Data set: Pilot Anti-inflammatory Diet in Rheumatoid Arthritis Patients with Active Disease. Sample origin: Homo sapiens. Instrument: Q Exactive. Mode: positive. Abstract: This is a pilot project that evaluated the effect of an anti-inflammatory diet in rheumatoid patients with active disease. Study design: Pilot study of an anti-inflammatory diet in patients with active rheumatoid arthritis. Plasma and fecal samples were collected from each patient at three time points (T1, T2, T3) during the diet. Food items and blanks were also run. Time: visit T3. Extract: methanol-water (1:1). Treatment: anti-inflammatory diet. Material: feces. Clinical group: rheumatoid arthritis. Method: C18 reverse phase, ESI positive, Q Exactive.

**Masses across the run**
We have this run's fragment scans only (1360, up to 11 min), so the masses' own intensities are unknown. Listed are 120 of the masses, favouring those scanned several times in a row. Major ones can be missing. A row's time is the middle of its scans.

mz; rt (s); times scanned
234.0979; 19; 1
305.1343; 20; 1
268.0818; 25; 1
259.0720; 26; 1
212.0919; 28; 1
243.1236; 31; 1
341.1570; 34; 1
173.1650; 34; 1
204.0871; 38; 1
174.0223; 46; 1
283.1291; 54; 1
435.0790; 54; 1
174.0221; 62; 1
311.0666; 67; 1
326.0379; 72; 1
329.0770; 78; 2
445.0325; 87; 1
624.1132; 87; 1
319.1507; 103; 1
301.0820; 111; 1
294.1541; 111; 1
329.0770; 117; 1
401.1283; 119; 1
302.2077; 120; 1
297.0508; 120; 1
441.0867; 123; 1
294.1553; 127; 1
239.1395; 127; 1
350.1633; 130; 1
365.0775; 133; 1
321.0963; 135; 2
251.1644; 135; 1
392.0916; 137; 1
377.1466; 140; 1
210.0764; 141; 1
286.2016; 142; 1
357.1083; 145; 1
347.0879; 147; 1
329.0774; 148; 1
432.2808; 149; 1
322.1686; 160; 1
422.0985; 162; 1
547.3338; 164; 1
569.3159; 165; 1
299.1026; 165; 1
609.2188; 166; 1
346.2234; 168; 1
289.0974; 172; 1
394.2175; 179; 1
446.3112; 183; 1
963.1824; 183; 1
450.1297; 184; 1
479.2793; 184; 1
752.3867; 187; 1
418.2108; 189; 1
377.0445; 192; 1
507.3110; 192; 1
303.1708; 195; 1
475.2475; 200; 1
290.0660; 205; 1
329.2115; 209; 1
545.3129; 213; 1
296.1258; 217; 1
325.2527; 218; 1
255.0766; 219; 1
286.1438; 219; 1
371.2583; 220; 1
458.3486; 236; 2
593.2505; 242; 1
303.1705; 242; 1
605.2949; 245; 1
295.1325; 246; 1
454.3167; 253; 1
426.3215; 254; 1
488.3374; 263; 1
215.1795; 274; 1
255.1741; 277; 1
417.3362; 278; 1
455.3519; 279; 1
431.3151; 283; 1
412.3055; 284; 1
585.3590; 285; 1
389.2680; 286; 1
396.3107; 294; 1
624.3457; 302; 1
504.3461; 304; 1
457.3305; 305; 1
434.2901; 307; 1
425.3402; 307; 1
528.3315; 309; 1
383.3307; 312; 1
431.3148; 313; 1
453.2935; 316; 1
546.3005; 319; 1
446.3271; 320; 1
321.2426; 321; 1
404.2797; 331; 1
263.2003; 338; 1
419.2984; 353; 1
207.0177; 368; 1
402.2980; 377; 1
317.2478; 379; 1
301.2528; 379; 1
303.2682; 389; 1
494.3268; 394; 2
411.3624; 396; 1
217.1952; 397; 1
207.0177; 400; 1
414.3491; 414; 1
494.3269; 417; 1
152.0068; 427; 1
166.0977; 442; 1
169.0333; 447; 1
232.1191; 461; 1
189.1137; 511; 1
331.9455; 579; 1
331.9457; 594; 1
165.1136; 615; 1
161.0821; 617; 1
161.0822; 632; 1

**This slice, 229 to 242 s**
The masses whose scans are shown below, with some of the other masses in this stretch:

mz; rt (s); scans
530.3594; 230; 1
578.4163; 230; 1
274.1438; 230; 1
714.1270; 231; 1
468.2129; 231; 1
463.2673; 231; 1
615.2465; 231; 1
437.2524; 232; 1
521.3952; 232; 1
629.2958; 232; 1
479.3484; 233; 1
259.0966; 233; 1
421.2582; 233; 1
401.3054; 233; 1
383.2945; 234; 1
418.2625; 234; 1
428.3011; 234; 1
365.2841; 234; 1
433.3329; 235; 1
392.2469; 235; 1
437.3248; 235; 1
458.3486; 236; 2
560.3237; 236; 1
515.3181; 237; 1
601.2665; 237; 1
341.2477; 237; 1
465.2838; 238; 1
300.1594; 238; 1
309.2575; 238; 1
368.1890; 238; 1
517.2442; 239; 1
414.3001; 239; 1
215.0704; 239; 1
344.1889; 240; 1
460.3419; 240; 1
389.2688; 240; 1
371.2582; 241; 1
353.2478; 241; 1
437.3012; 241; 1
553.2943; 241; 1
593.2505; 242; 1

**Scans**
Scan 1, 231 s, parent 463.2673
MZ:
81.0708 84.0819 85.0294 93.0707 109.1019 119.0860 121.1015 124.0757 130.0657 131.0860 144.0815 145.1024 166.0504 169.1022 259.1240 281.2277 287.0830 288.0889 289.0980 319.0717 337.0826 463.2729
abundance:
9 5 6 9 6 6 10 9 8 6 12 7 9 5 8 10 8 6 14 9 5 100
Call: Fragments with one fitting formula: 144.0815 C10H10N+, 130.0657 C9H8N+, 124.0757 C7H10NO+, 121.1015 C9H13+, 93.0707 C7H9+. Often a marker: 130.0657 (indole methylene); isomers are possible. No confident formula. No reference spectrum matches.

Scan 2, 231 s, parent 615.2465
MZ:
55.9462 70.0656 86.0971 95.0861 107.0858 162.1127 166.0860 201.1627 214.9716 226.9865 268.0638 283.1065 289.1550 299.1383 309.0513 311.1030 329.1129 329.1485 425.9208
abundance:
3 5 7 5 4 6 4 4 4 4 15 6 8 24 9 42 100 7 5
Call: Fragments with one fitting formula: 162.1127 C7H16NO3+, 95.0861 C7H11+, 86.0971 C5H12N+. No confident formula. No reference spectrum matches.

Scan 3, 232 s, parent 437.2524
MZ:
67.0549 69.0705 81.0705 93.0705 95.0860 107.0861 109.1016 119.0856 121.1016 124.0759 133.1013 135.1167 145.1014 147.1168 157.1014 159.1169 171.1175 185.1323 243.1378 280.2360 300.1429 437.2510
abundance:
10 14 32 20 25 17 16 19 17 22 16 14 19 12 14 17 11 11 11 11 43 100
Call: Fragments with one fitting formula: 145.1014 C11H13+, 124.0759 C7H10NO+, 95.0860 C7H11+, 93.0705 C7H9+, 81.0705 C6H9+. No confident formula. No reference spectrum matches.

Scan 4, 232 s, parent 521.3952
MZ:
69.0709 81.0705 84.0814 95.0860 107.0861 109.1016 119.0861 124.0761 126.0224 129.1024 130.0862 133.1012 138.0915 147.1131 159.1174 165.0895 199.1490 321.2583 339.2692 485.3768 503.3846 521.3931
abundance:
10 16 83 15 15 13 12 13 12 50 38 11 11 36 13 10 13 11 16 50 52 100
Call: Fragment formulas: 503.3846 C30H51N2O4+, 485.3768 C30H49N2O3+, 129.1024 C6H13N2O+, 84.0814 C5H10N+. Likely formula C30H52N2O5 ([M+H]+, ion C30H53N2O5+). (p = 0.94) Likely class: Steroids and steroid derivatives.

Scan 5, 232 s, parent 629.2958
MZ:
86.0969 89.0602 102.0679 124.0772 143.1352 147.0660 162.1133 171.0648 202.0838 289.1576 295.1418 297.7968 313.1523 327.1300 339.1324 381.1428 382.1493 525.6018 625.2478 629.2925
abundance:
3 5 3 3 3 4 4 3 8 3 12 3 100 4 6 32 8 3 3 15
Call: Assigned ions: 339.1324 C17H20N2NaO4+, 202.0838 C10H13NNaO2+. Likely formula C33H42N4O7 ([M+Na]+, ion C33H42N4NaO7+). (p = 0.81) Likely class: Tetrapyrroles and derivatives.

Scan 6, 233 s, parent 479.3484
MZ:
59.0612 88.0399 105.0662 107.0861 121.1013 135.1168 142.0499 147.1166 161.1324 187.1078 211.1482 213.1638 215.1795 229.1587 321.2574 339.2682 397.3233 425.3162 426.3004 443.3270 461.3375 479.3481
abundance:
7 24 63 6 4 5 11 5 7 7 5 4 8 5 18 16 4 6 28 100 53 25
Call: Peaks explained: 443.3270 C27H43N2O3+, 105.0662 C3H9N2O2+. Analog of Asn-UDCA (CC(CCC(=O)NC(CC(N)=O)C(=O)O)C1CCC2C3C(O)CC4CC(O)CCC4(C)C3CCC12C); mass difference -27.9949, -CO. 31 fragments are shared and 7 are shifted. That gives C27H46N2O5 ([M+H]+). Treat the relationship as a lead only.

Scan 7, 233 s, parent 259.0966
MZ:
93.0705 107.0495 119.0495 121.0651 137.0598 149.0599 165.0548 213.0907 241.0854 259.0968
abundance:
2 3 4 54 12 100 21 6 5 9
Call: C15H14O4, seen as [M+H]+; assigned to O-Desmethylangolensin, CC(C(=O)c1ccc(O)cc1O)c1ccc(O)cc1. (p = 0.97). Likely class: Stilbenes.
Structure candidates for C15H14O4 [M+H]+, most likely first: O-Desmethylangolensin, CC(C(=O)c1ccc(O)cc1O)c1ccc(O)cc1, p=0.97; something else, p=0.03

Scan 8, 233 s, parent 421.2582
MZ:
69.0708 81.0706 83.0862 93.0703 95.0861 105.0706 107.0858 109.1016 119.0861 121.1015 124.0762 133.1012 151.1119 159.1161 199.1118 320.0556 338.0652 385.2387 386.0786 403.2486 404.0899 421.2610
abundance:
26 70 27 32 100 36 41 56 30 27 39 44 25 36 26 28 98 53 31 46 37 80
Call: Assigned ions: 95.0861 C7H11+, 81.0706 C6H9+. The ion is C24H37O6+. (p = 0.96).
Structure candidates for C24H36O6 [M+H]+, most likely first: CCCC(=O)OC1CC2C(C)(C)CCCC2(C)C2CCC3C(=O)OC4OC(O)C12C43, p=0.16; something else, p=0.84

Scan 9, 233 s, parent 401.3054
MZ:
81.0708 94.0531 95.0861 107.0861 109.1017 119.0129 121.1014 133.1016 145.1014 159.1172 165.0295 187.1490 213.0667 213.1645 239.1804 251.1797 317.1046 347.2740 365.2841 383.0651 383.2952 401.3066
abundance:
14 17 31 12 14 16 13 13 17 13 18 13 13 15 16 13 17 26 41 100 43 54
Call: Mass differences fit H2O to 383.2952, 2 H2O to 365.2841, 3 H2O to 347.2740. Assigned ions: 383.2952 C26H39O2+, 365.2841 C26H37O+, 347.2740 C26H35+, 95.0861 C7H11+. The ion is C26H41O3+. (p = 0.95).
Structure candidates for C26H40O3 [M+H]+, most likely first: Inecalcitol, CC(CC#CC(C)(C)O)C1CCC2C(=CC=C3CC(O)CC(O)C3)CCCC21C, p=0.19; something else, p=0.81

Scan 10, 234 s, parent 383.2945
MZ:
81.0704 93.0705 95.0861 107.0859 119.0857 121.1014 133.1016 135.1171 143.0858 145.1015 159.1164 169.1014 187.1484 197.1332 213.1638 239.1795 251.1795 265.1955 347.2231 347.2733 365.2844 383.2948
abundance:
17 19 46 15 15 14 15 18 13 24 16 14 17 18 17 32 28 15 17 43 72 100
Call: Peaks explained: 365.2844 C26H37O+, 347.2733 C26H35+, 251.1795 C19H23+, 239.1795 C18H23+, 145.1015 C11H13+, 95.0861 C7H11+. The ion is C26H39O2+. (p = 0.99) Likely class: Steroids and steroid derivatives.

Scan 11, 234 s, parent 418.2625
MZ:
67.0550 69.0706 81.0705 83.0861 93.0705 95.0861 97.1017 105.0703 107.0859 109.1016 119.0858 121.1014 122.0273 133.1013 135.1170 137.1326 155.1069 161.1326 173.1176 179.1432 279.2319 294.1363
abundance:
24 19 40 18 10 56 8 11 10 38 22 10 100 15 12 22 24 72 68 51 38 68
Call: Peaks explained: 173.1176 C9H17O3+, 161.1326 C12H17+, 122.0273 C3H8NO2S+, 95.0861 C7H11+. Likely formula C21H39NO5S ([M+H]+, ion C21H40NO5S+). (p = 0.95)

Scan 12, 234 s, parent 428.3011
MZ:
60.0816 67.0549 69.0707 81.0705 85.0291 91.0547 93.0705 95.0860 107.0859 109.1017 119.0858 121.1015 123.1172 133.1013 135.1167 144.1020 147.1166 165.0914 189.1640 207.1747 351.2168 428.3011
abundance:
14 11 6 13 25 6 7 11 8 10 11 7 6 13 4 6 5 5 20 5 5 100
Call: Fragment formulas: 189.1640 C14H21+, 133.1013 C10H13+, 95.0860 C7H11+, 85.0291 C4H5O2+, 81.0705 C6H9+, 60.0816 C3H10N+. [M+H]+ of CAR 16:2;O2, C23H41NO6 (rule-based lipid annotation).

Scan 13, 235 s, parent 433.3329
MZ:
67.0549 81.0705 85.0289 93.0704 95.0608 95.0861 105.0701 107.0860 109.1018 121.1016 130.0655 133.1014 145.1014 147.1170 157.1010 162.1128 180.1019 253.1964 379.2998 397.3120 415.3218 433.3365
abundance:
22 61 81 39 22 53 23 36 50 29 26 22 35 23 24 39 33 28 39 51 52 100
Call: Mass differences fit 2 H2O to 397.3120. Fragments with one fitting formula: 109.1018 C8H13+, 95.0861 C7H11+, 93.0704 C7H9+, 85.0289 C4H5O2+, 81.0705 C6H9+. No confident formula. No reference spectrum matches.

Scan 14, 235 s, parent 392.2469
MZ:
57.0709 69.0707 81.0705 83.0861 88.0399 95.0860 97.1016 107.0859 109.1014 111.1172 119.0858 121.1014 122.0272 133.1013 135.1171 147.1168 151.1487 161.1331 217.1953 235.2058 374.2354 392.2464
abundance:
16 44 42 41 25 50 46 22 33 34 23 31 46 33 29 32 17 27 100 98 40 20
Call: Ranked ion formulas (unconfirmed): C19H38NO5S+ 0.86; C22H35ClN3O+ 0.12. Top candidate: [M+H]+ of C19H37NO5S. Assuming C19H38NO5S+: assigned ions: 235.2058 C16H27O+, 217.1953 C16H25+, 95.0860 C7H11+. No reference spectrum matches.

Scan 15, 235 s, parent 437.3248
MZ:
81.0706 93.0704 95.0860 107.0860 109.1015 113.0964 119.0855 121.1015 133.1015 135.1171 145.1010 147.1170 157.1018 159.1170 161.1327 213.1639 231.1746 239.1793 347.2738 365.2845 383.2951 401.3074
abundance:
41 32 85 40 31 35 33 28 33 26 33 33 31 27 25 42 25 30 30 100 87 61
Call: Peaks explained: 401.3074 C26H41O3+, 383.2951 C26H39O2+, 365.2845 C26H37O+, 213.1639 C16H21+, 95.0860 C7H11+, 81.0706 C6H9+. Likely formula C26H44O5 ([M+H]+, ion C26H45O5+). (p = 0.77) Likely class: Steroids and steroid derivatives.

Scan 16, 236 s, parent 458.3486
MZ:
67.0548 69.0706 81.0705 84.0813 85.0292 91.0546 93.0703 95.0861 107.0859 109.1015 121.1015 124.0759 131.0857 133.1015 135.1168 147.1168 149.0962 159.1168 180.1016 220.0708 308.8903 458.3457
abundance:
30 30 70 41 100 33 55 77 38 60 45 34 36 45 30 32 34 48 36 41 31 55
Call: Peaks explained: 159.1168 C12H15+, 109.1015 C8H13+, 95.0861 C7H11+, 93.0703 C7H9+, 85.0292 C4H5O2+, 81.0705 C6H9+. Level 3: CAR 18:1;O2 | C25H47NO6 | [M+H]+.

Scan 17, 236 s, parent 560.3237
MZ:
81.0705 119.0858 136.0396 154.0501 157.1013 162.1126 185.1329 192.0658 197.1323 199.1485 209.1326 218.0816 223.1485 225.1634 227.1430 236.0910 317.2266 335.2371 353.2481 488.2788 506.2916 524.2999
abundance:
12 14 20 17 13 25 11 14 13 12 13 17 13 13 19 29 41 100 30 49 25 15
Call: Mass differences fit 3 H2O to 506.2916. Fragments with one fitting formula: 162.1126 C7H16NO3+, 157.1013 C12H13+, 154.0501 C7H8NO3+, 119.0858 C9H11+, 81.0705 C6H9+. Ranked ion formulas (unconfirmed): C31H46NO8+ 0.16. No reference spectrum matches.

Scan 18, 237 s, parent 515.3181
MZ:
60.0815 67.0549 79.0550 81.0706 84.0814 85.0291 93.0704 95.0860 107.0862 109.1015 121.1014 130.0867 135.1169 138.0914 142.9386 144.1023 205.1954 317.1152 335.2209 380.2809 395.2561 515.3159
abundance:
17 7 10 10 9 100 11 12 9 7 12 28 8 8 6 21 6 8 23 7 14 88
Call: Fragments with one fitting formula: 144.1023 C7H14NO2+, 130.0867 C6H12NO2+, 95.0860 C7H11+, 85.0291 C4H5O2+, 60.0815 C3H10N+. Often a marker: 85.0291 (the acylcarnitine marker); isomers are possible. No confident formula. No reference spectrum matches.

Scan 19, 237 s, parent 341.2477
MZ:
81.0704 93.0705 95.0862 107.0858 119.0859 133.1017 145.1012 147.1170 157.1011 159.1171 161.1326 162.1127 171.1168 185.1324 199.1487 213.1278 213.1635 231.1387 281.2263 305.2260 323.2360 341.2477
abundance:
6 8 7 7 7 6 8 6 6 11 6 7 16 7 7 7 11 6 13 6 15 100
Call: Mass differences fit 2 H2O to 305.2260, C2H4O2 to 281.2263. Assigned product ions: 281.2263 C21H29+, 213.1635 C16H21+, 171.1168 C13H15+. Likely formula C23H36O4 ([M+H-2H2O]+, ion C23H33O2+). (p = 0.84). Likely class: Steroids and steroid derivatives.
Structure candidates for C23H36O4 [M+H-2H2O]+, most likely first: CC(CC(=O)O)C1CCC2C3C=CC4CC(O)CCC4(C)C3CC(O)C12C, p=0.08; CC(CC(=O)O)C1C=CC2C3C(O)CC4CC(O)CCC4(C)C3CCC12C (in silico), p=0.03; something else, p=0.89

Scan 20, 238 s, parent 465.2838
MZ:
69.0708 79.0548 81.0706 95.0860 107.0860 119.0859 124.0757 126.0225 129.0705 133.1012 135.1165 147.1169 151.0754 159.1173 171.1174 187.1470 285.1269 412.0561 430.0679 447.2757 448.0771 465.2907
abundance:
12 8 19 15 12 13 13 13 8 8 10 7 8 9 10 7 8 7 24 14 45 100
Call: Fragments with one fitting formula: 124.0757 C7H10NO+, 119.0859 C9H11+, 107.0860 C8H11+, 95.0860 C7H11+, 81.0706 C6H9+. No confident formula. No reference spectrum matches.

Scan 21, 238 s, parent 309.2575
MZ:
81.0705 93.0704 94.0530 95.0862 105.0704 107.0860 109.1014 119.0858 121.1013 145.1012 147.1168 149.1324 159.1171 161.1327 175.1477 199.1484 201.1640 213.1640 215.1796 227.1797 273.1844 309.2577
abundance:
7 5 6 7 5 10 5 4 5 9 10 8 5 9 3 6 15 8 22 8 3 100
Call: Fragment formulas: 215.1796 C16H23+, 201.1640 C15H21+, 147.1168 C11H15+, 107.0860 C8H11+. Best ion formula, uncertain: C23H33+. (p = 0.78)

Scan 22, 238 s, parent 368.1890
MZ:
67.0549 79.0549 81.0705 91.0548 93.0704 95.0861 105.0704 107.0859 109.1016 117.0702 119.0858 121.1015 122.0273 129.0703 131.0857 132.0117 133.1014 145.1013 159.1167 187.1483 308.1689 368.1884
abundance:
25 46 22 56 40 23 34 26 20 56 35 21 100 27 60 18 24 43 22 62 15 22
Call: Assigned product ions: 187.1483 C14H19+, 131.0857 C10H11+, 122.0273 C3H8NO2S+. Likely formula C19H29NO4S ([M+H]+, ion C19H30NO4S+). (p = 0.81)

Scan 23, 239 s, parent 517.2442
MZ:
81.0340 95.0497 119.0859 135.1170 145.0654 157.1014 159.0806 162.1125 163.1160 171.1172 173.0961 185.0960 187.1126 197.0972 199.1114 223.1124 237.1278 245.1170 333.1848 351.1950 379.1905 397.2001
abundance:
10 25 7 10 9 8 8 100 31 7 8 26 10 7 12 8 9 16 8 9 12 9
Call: Best ion formula, uncertain: C28H37O9+. A better scan would help confirm this. Some main peaks are unassigned, so the spectrum may be mixed.

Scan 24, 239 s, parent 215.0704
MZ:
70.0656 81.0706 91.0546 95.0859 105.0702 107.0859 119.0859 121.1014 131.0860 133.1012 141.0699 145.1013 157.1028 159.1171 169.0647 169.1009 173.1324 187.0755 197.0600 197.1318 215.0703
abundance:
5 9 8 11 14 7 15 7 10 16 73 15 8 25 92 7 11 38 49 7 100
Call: Fragments: 169.0647 C12H9O+, 141.0699 C11H9+. The ion is C13H11O3+. (p = 0.99)

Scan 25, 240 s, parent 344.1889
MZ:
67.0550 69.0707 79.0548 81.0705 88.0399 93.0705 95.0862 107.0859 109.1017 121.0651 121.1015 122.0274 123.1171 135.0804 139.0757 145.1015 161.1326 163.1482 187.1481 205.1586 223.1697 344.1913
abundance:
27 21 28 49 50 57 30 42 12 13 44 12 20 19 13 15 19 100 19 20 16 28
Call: Peaks explained: 163.1482 C12H19+, 93.0705 C7H9+. Likely formula C17H29NO4S ([M+H]+, ion C17H30NO4S+). (p = 0.73)

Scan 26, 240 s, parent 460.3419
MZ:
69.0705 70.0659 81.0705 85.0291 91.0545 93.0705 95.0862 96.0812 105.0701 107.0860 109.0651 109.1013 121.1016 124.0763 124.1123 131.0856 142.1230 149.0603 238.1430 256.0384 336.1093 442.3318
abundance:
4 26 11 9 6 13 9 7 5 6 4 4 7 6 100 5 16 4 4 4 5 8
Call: Best ion formula, uncertain: C28H46NO4+. This ion alone may not settle the call. (p = 0.58)

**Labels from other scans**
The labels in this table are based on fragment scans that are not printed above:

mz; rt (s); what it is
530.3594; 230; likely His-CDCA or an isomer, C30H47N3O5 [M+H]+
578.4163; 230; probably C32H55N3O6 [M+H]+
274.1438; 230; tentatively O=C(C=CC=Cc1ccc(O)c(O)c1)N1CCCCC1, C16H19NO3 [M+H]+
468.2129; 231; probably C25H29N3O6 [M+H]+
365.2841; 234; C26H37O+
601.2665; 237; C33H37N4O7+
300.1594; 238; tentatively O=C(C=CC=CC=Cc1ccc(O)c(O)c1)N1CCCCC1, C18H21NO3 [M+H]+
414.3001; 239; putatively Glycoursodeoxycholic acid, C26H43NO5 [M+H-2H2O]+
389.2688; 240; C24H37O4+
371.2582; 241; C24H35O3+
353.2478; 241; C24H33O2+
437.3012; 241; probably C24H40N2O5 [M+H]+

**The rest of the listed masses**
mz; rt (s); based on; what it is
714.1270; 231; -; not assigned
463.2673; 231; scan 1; not assigned
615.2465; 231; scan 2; not assigned
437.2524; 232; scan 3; not assigned
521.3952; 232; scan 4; probably C30H52N2O5 [M+H]+
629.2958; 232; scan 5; probably C33H42N4O7 [M+Na]+
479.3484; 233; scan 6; probably C27H46N2O5 [M+H]+
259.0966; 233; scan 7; O-Desmethylangolensin, C15H14O4 [M+H]+
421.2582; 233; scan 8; C24H37O6+
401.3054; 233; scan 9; C26H41O3+
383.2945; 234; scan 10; C26H39O2+
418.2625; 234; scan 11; probably C21H39NO5S [M+H]+
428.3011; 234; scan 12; CAR 16:2;O2, C23H41NO6 [M+H]+
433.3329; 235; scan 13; not assigned
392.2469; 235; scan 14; not assigned
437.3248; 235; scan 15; probably C26H44O5 [M+H]+
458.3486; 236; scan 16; CAR 18:1;O2, C25H47NO6 [M+H]+
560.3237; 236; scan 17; not assigned
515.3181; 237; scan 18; not assigned
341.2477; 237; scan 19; probably C23H36O4 [M+H-2H2O]+
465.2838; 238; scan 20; not assigned
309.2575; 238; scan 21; tentatively C23H33+
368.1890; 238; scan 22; probably C19H29NO4S [M+H]+
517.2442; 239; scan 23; tentatively C28H37O9+ (the spectrum may be mixed)
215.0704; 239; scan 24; C13H11O3+
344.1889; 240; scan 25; probably C17H29NO4S [M+H]+
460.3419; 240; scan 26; tentatively C28H46NO4+
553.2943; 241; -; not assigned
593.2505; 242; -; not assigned